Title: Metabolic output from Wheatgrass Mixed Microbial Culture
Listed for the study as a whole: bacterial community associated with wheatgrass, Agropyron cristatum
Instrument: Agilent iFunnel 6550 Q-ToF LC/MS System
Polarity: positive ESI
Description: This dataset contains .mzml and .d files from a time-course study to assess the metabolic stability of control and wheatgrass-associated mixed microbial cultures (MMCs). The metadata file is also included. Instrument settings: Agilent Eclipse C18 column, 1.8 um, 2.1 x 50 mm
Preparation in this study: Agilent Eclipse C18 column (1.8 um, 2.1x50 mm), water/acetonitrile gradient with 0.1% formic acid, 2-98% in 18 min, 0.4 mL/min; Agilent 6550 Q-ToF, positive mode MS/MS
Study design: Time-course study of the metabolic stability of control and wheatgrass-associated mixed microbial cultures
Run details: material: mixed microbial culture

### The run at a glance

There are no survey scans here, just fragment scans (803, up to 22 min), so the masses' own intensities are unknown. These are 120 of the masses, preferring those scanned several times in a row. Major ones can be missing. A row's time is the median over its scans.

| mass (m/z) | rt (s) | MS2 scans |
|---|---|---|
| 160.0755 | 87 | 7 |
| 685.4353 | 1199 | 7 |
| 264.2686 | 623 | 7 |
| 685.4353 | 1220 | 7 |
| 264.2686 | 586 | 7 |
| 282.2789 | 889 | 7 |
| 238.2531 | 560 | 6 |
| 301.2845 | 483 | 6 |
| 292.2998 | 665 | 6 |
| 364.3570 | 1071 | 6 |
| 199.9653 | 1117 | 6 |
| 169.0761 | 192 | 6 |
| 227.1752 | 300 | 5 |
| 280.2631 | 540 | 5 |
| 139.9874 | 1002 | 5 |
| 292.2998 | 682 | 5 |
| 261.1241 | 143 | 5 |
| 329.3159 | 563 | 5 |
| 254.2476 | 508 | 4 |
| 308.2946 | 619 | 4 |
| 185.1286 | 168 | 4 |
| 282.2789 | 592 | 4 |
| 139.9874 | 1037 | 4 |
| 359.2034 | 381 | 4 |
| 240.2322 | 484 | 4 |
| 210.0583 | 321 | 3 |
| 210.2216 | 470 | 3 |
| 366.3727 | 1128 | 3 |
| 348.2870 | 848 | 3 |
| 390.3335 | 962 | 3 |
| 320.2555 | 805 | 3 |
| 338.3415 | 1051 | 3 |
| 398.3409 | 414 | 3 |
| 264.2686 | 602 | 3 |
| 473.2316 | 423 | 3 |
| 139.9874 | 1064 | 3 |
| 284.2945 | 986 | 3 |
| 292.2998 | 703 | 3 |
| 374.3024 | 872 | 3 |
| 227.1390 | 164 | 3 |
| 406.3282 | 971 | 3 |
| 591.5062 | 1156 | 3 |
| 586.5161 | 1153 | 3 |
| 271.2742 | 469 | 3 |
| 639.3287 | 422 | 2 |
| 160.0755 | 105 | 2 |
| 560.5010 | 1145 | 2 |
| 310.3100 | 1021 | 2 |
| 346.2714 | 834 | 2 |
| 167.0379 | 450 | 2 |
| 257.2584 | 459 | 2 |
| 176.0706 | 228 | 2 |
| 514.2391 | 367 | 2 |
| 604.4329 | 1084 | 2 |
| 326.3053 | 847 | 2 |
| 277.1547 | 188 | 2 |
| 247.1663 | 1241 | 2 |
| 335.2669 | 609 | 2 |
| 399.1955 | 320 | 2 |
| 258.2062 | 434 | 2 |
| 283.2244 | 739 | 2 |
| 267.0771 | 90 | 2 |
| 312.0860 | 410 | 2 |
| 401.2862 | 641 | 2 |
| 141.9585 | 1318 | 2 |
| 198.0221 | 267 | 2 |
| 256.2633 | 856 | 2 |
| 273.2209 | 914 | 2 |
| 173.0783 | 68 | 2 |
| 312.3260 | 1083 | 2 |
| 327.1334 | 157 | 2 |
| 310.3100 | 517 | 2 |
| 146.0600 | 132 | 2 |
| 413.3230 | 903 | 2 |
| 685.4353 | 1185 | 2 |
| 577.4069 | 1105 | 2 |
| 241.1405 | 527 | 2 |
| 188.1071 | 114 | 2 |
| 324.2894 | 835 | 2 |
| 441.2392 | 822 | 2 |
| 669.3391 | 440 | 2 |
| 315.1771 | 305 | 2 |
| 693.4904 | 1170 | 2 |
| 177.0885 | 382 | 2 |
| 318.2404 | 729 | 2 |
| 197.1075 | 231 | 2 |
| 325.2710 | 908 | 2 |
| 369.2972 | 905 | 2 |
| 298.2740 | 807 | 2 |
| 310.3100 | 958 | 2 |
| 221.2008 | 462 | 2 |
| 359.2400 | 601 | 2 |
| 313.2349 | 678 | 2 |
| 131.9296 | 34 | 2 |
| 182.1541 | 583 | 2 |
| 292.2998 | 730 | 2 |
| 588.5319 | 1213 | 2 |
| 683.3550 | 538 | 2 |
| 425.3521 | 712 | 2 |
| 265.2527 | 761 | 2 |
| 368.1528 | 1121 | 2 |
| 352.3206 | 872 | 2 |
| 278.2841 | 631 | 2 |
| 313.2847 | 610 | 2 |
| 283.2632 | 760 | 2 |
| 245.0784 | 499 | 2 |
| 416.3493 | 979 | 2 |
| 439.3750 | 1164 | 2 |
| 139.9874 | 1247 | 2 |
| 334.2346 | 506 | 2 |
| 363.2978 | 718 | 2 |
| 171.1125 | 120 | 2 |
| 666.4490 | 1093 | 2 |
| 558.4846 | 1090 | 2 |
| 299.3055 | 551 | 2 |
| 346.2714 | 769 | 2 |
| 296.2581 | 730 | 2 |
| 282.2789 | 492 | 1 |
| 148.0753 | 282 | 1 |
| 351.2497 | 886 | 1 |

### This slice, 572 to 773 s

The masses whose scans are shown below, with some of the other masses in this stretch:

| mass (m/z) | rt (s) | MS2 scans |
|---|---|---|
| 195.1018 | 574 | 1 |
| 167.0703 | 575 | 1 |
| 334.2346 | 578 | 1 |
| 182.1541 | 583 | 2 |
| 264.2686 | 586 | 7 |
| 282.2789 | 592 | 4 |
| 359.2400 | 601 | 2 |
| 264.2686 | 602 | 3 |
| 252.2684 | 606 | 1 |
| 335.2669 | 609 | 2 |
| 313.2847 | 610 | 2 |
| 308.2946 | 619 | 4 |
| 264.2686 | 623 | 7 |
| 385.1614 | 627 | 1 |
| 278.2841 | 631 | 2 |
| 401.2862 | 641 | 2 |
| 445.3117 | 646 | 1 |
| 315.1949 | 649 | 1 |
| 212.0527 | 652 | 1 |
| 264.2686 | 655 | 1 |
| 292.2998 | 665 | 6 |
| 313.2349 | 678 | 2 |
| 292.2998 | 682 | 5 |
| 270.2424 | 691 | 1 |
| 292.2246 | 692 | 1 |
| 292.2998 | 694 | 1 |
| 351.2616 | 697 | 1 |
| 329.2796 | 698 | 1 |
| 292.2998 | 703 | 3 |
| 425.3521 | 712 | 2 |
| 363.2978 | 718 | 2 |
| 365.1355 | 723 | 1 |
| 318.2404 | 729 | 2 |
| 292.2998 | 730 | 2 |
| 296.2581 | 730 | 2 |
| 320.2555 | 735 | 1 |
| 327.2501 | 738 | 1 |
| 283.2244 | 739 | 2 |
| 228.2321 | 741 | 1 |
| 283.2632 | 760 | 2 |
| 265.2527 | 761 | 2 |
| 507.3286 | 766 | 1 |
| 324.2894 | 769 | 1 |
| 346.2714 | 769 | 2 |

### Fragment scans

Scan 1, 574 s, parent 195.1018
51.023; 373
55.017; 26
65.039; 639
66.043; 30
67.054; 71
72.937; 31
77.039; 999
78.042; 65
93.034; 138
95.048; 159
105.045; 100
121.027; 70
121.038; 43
Composition C11H15O3+; not identified further. (p = 1.00).
Fragment ions:
- 51.023 C4H3+
- 65.039 C5H5+
- 67.054 C5H7+
- 77.039 C6H5+
- 93.034 C6H5O+
- 95.048 C6H7O+
- 121.027 C7H5O2+ (C4H10O lost)

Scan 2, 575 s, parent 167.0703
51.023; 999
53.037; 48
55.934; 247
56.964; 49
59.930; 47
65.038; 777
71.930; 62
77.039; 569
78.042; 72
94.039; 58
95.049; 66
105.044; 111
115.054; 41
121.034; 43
C9H11O3+; most likely C9H10O3 as [M+H]+. No structure assigned. (p = 0.97).
Fragment ions:
- 51.023 C4H3+
- 65.038 C5H5+
- 77.039 C6H5+ (C3H6O3 lost)
- 95.049 C6H7O+ (C3H4O2 lost)

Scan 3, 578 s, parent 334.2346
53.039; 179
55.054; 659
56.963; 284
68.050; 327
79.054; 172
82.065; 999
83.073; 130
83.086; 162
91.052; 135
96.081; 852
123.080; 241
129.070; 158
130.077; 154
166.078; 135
Fragments with one fitting formula: 129.070 C10H9+, 123.080 C8H11O+, 96.081 C6H10N+, 83.086 C6H11+, 82.065 C5H8N+, 79.054 C6H7+, 68.050 C4H6N+, 55.054 C4H7+, 53.039 C4H5+.

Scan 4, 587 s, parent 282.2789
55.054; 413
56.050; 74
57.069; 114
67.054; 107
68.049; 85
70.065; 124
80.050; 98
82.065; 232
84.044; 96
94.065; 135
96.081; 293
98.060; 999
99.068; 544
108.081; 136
C18H36NO+; most likely C18H35NO as [M+H]+. No structure assigned. (p = 0.93).
Fragment ions:
- 55.054 C4H7+
- 57.069 C4H9+
- 67.054 C5H7+
- 68.049 C4H6N+
- 70.065 C4H8N+
- 80.050 C5H6N+
- 82.065 C5H8N+
- 84.044 C4H6NO+
- 94.065 C6H8N+
- 96.081 C6H10N+
- 98.060 C5H8NO+
- 108.081 C7H10N+

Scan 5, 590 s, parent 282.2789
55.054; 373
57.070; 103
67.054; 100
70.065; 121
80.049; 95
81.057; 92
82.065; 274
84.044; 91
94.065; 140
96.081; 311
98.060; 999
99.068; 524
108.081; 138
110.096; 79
C18H36NO+; most likely C18H35NO as [M+H]+. No structure assigned. (p = 0.93).
Fragment ions:
- 55.054 C4H7+
- 57.070 C4H9+
- 67.054 C5H7+
- 70.065 C4H8N+
- 80.049 C5H6N+
- 82.065 C5H8N+
- 84.044 C4H6NO+
- 94.065 C6H8N+
- 96.081 C6H10N+
- 98.060 C5H8NO+
- 108.081 C7H10N+
- 110.096 C7H12N+

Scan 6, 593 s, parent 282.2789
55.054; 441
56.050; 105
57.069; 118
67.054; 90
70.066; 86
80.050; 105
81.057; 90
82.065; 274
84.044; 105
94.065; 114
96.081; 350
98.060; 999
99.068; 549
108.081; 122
C18H36NO+; most likely C18H35NO as [M+H]+. No structure assigned. (p = 0.93).
Fragment ions:
- 55.054 C4H7+
- 56.050 C3H6N+
- 57.069 C4H9+
- 67.054 C5H7+
- 70.066 C4H8N+
- 80.050 C5H6N+
- 82.065 C5H8N+
- 84.044 C4H6NO+
- 94.065 C6H8N+
- 96.081 C6H10N+
- 98.060 C5H8NO+
- 108.081 C7H10N+

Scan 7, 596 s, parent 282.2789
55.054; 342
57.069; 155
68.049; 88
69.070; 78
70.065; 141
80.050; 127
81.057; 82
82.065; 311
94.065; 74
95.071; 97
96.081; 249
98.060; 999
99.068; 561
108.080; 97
C18H36NO+; most likely C18H35NO as [M+H]+. No structure assigned. (p = 0.93).
Fragment ions:
- 55.054 C4H7+
- 57.069 C4H9+
- 68.049 C4H6N+
- 69.070 C5H9+
- 70.065 C4H8N+
- 80.050 C5H6N+
- 82.065 C5H8N+
- 94.065 C6H8N+
- 96.081 C6H10N+
- 98.060 C5H8NO+
- 108.080 C7H10N+

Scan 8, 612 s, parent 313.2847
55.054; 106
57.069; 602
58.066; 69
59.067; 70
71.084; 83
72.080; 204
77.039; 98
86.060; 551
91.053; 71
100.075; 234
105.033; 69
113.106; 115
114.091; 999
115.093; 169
C18H37N2O2+; most likely C18H36N2O2 as [M+H]+. No structure assigned. (p = 0.95).
Fragment ions:
- 55.054 C4H7+
- 57.069 C4H9+
- 58.066 C3H8N+
- 71.084 C5H11+
- 72.080 C4H10N+
- 77.039 C6H5+
- 86.060 C4H8NO+
- 91.053 C7H7+
- 100.075 C5H10NO+
- 105.033 C7H5O+
- 114.091 C6H12NO+

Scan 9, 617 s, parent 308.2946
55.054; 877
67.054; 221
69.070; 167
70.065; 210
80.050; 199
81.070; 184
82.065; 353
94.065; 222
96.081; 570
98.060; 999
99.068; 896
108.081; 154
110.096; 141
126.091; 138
C20H38NO+; most likely C20H37NO as [M+H]+. No structure assigned. (p = 0.81).
Fragment ions:
- 55.054 C4H7+
- 67.054 C5H7+
- 69.070 C5H9+
- 70.065 C4H8N+
- 80.050 C5H6N+
- 81.070 C6H9+
- 82.065 C5H8N+
- 94.065 C6H8N+
- 96.081 C6H10N+
- 98.060 C5H8NO+
- 108.081 C7H10N+
- 110.096 C7H12N+
- 126.091 C7H12NO+

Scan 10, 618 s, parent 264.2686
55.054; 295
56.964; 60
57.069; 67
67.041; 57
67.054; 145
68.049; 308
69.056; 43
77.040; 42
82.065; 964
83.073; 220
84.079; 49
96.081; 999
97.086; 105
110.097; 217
Composition C18H34N+; not identified further. (p = 1.00).
Fragment ions:
- 55.054 C4H7+
- 57.069 C4H9+
- 67.054 C5H7+
- 68.049 C4H6N+
- 82.065 C5H8N+
- 96.081 C6H10N+
- 110.097 C7H12N+

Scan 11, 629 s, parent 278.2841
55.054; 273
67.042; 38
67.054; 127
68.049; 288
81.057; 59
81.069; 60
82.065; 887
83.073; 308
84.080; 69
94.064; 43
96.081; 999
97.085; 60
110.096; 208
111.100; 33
C19H36N+; most likely C19H35N as [M+H]+. No structure assigned. (p = 0.97). Class: Pyrrolines.
Structure candidates for C19H35N [M+H]+, most likely first:
- CCCCCCC=CCCCCCCC1CCN=C1C (in silico): 0.16
- not listed: 0.84
Fragment ions:
- 55.054 C4H7+
- 67.054 C5H7+
- 68.049 C4H6N+
- 81.069 C6H9+
- 82.065 C5H8N+
- 84.080 C5H10N+
- 94.064 C6H8N+
- 96.081 C6H10N+
- 110.096 C7H12N+

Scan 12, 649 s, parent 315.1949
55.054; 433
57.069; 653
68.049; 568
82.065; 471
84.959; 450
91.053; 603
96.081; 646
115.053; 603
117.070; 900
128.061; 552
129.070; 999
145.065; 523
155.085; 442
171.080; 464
Fragments with one fitting formula: 155.085 C12H11+, 129.070 C10H9+, 117.070 C9H9+, 96.081 C6H10N+, 82.065 C5H8N+, 68.049 C4H6N+, 57.069 C4H9+, 55.054 C4H7+.

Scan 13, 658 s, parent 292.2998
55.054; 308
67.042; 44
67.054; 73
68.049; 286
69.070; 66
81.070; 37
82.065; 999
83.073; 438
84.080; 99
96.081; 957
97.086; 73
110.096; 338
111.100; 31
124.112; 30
C20H38N+; most likely C20H37N as [M+H]+. No structure assigned. (p = 0.95).
Structure candidates for C20H37N [M+H]+, most likely first:
- CCCCCCC=CCCCCCCCC1CCN=C1C (in silico): 0.10
- not listed: 0.90
Fragment ions:
- 55.054 C4H7+
- 67.054 C5H7+
- 68.049 C4H6N+
- 69.070 C5H9+
- 82.065 C5H8N+
- 84.080 C5H10N+
- 96.081 C6H10N+
- 110.096 C7H12N+

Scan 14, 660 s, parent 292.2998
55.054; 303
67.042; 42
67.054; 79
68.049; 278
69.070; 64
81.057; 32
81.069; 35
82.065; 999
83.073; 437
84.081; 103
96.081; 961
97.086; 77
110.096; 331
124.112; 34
C20H38N+; most likely C20H37N as [M+H]+. No structure assigned. (p = 0.95).
Structure candidates for C20H37N [M+H]+, most likely first:
- CCCCCCC=CCCCCCCCC1CCN=C1C (in silico): 0.10
- not listed: 0.90
Fragment ions:
- 55.054 C4H7+
- 67.054 C5H7+
- 68.049 C4H6N+
- 69.070 C5H9+
- 82.065 C5H8N+
- 84.081 C5H10N+
- 96.081 C6H10N+
- 110.096 C7H12N+

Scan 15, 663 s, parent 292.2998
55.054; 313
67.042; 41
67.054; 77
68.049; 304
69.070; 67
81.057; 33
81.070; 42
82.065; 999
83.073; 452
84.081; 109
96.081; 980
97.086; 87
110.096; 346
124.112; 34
C20H38N+; most likely C20H37N as [M+H]+. No structure assigned. (p = 0.95).
Structure candidates for C20H37N [M+H]+, most likely first:
- CCCCCCC=CCCCCCCCC1CCN=C1C (in silico): 0.10
- not listed: 0.90
Fragment ions:
- 55.054 C4H7+
- 67.054 C5H7+
- 68.049 C4H6N+
- 69.070 C5H9+
- 81.070 C6H9+
- 82.065 C5H8N+
- 84.081 C5H10N+
- 96.081 C6H10N+
- 110.096 C7H12N+

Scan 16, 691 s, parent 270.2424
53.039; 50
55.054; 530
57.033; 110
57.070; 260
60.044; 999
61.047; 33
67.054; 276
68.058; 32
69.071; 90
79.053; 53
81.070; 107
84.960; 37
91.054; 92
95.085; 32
C16H32NO2+; most likely C16H31NO2 as [M+H]+. No structure assigned. (p = 0.73).
Fragment ions:
- 53.039 C4H5+
- 55.054 C4H7+
- 57.033 C3H5O+
- 57.070 C4H9+
- 60.044 C2H6NO+
- 67.054 C5H7+
- 69.071 C5H9+
- 79.053 C6H7+
- 81.070 C6H9+
- 91.054 C7H7+

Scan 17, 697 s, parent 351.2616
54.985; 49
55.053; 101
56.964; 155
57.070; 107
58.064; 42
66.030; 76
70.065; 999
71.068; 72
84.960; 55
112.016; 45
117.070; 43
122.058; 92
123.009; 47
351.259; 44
Fragments with one fitting formula: 70.065 C4H8N+, 57.070 C4H9+, 55.053 C4H7+. Commonly read as 70.065 (proline immonium), though other structures fit.

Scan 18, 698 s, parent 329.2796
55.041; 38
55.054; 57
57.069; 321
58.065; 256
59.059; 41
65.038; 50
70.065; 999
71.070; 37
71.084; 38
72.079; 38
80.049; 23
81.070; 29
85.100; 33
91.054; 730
Formula candidates: C18H37N2O3+, score 0.64. Top candidate: [M+H]+ of C18H36N2O3. If C18H37N2O3+: peaks explained: 91.054 C7H7+, 70.065 C4H8N+, 65.038 C5H5+, 59.059 C2H7N2+, 58.065 C3H8N+, 57.069 C4H9+, 55.054 C4H7+. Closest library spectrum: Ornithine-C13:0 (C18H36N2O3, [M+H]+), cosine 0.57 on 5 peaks; too weak to name it.

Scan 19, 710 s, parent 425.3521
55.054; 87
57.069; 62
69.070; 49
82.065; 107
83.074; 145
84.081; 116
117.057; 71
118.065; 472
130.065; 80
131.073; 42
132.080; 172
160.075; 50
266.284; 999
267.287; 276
Formula candidates: C28H45N2O+, score 0.51. Top candidate: [M+H]+ of C28H44N2O. If C28H45N2O+: assigned product ions: 266.284 C18H36N+, 160.075 C10H10NO+, 132.080 C9H10N+, 130.065 C9H8N+, 118.065 C8H8N+, 84.081 C5H10N+, 82.065 C5H8N+, 69.070 C5H9+, 57.069 C4H9+, 55.054 C4H7+.

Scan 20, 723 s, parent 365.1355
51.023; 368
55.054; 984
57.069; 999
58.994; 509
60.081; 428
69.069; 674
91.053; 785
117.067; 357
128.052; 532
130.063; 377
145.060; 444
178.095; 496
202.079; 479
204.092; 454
Tentative composition C20H22NaO5+. This scan alone may not settle the call.

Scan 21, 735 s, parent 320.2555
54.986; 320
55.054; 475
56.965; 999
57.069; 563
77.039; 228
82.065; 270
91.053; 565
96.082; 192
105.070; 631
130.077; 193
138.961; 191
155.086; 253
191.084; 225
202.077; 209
Fragments with one fitting formula: 105.070 C8H9+, 82.065 C5H8N+, 77.039 C6H5+, 55.054 C4H7+.

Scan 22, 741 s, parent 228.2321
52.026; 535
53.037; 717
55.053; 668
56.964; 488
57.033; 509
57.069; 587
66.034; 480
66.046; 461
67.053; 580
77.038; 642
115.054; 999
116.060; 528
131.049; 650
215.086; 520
Tentative composition C14H30NO+.

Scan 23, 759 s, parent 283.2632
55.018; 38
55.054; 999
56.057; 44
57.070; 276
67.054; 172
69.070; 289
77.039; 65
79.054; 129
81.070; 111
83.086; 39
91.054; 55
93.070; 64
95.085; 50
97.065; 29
Composition C18H35O2+; not identified further. (p = 1.00).
Fragment ions:
- 55.054 C4H7+
- 57.070 C4H9+
- 67.054 C5H7+
- 69.070 C5H9+
- 77.039 C6H5+
- 79.054 C6H7+
- 81.070 C6H9+
- 91.054 C7H7+
- 93.070 C7H9+
- 95.085 C7H11+

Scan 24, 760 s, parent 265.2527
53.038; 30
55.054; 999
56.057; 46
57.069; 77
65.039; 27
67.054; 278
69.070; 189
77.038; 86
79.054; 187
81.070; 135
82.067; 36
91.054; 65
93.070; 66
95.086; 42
Composition C18H33O+; not identified further. (p = 1.00).
Fragment ions:
- 55.054 C4H7+
- 57.069 C4H9+
- 67.054 C5H7+
- 69.070 C5H9+
- 77.038 C6H5+
- 79.054 C6H7+
- 81.070 C6H9+
- 91.054 C7H7+
- 93.070 C7H9+
- 95.086 C7H11+

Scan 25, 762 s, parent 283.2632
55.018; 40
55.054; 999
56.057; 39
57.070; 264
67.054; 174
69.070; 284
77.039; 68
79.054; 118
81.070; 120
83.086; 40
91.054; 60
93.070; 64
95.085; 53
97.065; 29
Composition C18H35O2+; not identified further. (p = 1.00).
Fragment ions:
- 55.054 C4H7+
- 57.070 C4H9+
- 67.054 C5H7+
- 69.070 C5H9+
- 77.039 C6H5+
- 79.054 C6H7+
- 81.070 C6H9+
- 91.054 C7H7+
- 93.070 C7H9+
- 95.085 C7H11+

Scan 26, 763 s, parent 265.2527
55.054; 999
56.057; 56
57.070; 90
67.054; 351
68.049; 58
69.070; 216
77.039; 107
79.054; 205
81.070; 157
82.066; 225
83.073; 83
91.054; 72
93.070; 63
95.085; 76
Composition C18H33O+; not identified further. (p = 1.00).
Fragment ions:
- 55.054 C4H7+
- 57.070 C4H9+
- 67.054 C5H7+
- 69.070 C5H9+
- 77.039 C6H5+
- 79.054 C6H7+
- 81.070 C6H9+
- 91.054 C7H7+
- 93.070 C7H9+
- 95.085 C7H11+

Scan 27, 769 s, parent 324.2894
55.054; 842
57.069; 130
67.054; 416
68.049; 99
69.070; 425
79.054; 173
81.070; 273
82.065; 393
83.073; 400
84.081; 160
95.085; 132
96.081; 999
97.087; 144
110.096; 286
Composition C20H38NO2+; not identified further. (p = 1.00).
Fragment ions:
- 55.054 C4H7+
- 57.069 C4H9+
- 67.054 C5H7+
- 68.049 C4H6N+
- 69.070 C5H9+
- 79.054 C6H7+
- 81.070 C6H9+
- 82.065 C5H8N+
- 84.081 C5H10N+
- 95.085 C7H11+
- 96.081 C6H10N+
- 110.096 C7H12N+

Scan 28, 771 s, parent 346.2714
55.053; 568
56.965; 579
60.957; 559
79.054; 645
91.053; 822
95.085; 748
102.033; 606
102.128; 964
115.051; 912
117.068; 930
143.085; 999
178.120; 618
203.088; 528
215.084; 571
Composition C20H37NNaO2+; not identified further. Another ion of the same compound would help confirm this.

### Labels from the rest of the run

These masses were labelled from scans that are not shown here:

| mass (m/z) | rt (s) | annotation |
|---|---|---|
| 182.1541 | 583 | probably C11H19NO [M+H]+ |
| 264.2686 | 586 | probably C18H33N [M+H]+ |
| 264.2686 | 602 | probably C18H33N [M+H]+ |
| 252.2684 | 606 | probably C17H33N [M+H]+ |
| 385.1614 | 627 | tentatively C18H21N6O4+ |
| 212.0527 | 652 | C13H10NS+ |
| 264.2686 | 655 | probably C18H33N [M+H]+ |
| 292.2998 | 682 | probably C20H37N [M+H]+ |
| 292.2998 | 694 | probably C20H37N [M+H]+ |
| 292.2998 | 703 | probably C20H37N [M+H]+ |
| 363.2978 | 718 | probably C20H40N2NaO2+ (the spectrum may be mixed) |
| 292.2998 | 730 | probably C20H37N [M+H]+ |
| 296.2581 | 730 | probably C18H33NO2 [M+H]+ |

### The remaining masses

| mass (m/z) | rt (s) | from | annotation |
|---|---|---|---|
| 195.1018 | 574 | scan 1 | C11H15O3+ |
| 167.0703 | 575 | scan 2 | probably C9H10O3 [M+H]+ |
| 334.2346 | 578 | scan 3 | not assigned |
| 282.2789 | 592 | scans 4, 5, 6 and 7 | probably C18H35NO [M+H]+ |
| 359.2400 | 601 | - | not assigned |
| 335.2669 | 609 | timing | probably [M+Na]+ of the molecule that gives 313.2847 (C18H36N2O2) |
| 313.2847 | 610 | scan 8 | probably C18H36N2O2 [M+H]+ |
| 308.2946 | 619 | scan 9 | probably C20H37NO [M+H]+ |
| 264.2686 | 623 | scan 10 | C18H34N+ |
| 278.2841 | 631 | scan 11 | probably C19H35N [M+H]+ |
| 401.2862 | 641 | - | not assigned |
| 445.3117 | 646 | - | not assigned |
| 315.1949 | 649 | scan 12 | not assigned |
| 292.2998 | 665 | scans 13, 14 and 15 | probably C20H37N [M+H]+ |
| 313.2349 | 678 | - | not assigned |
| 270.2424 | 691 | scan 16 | probably C16H31NO2 [M+H]+ |
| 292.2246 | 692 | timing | probably [M+Na]+ of the molecule that gives 270.2424 (C16H31NO2) |
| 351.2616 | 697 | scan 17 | not assigned |
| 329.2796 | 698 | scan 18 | not assigned |
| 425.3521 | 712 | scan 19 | not assigned |
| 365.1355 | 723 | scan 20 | tentatively C20H22NaO5+ |
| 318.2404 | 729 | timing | probably [M+Na]+ of the molecule that gives 296.2581 (C18H33NO2) |
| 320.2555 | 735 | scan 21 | not assigned |
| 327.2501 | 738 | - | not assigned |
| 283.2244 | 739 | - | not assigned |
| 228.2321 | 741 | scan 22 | tentatively C14H30NO+ |
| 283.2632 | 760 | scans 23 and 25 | C18H35O2+ |
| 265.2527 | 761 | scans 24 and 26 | C18H33O+ |
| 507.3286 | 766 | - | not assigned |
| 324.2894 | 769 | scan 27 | C20H38NO2+ |
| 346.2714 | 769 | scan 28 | probably C20H37NNaO2+ |

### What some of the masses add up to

- At 610 s, 2 masses probably come from one molecule, C18H36N2O2: 313.2847 [M+H]+ and 335.2669 [M+Na]+.
- At 691 s, 2 masses probably come from one molecule, C16H31NO2: 270.2424 [M+H]+ and 292.2246 [M+Na]+.
- At 730 s, 2 masses probably come from one molecule, C18H33NO2: 296.2581 [M+H]+ and 318.2404 [M+Na]+.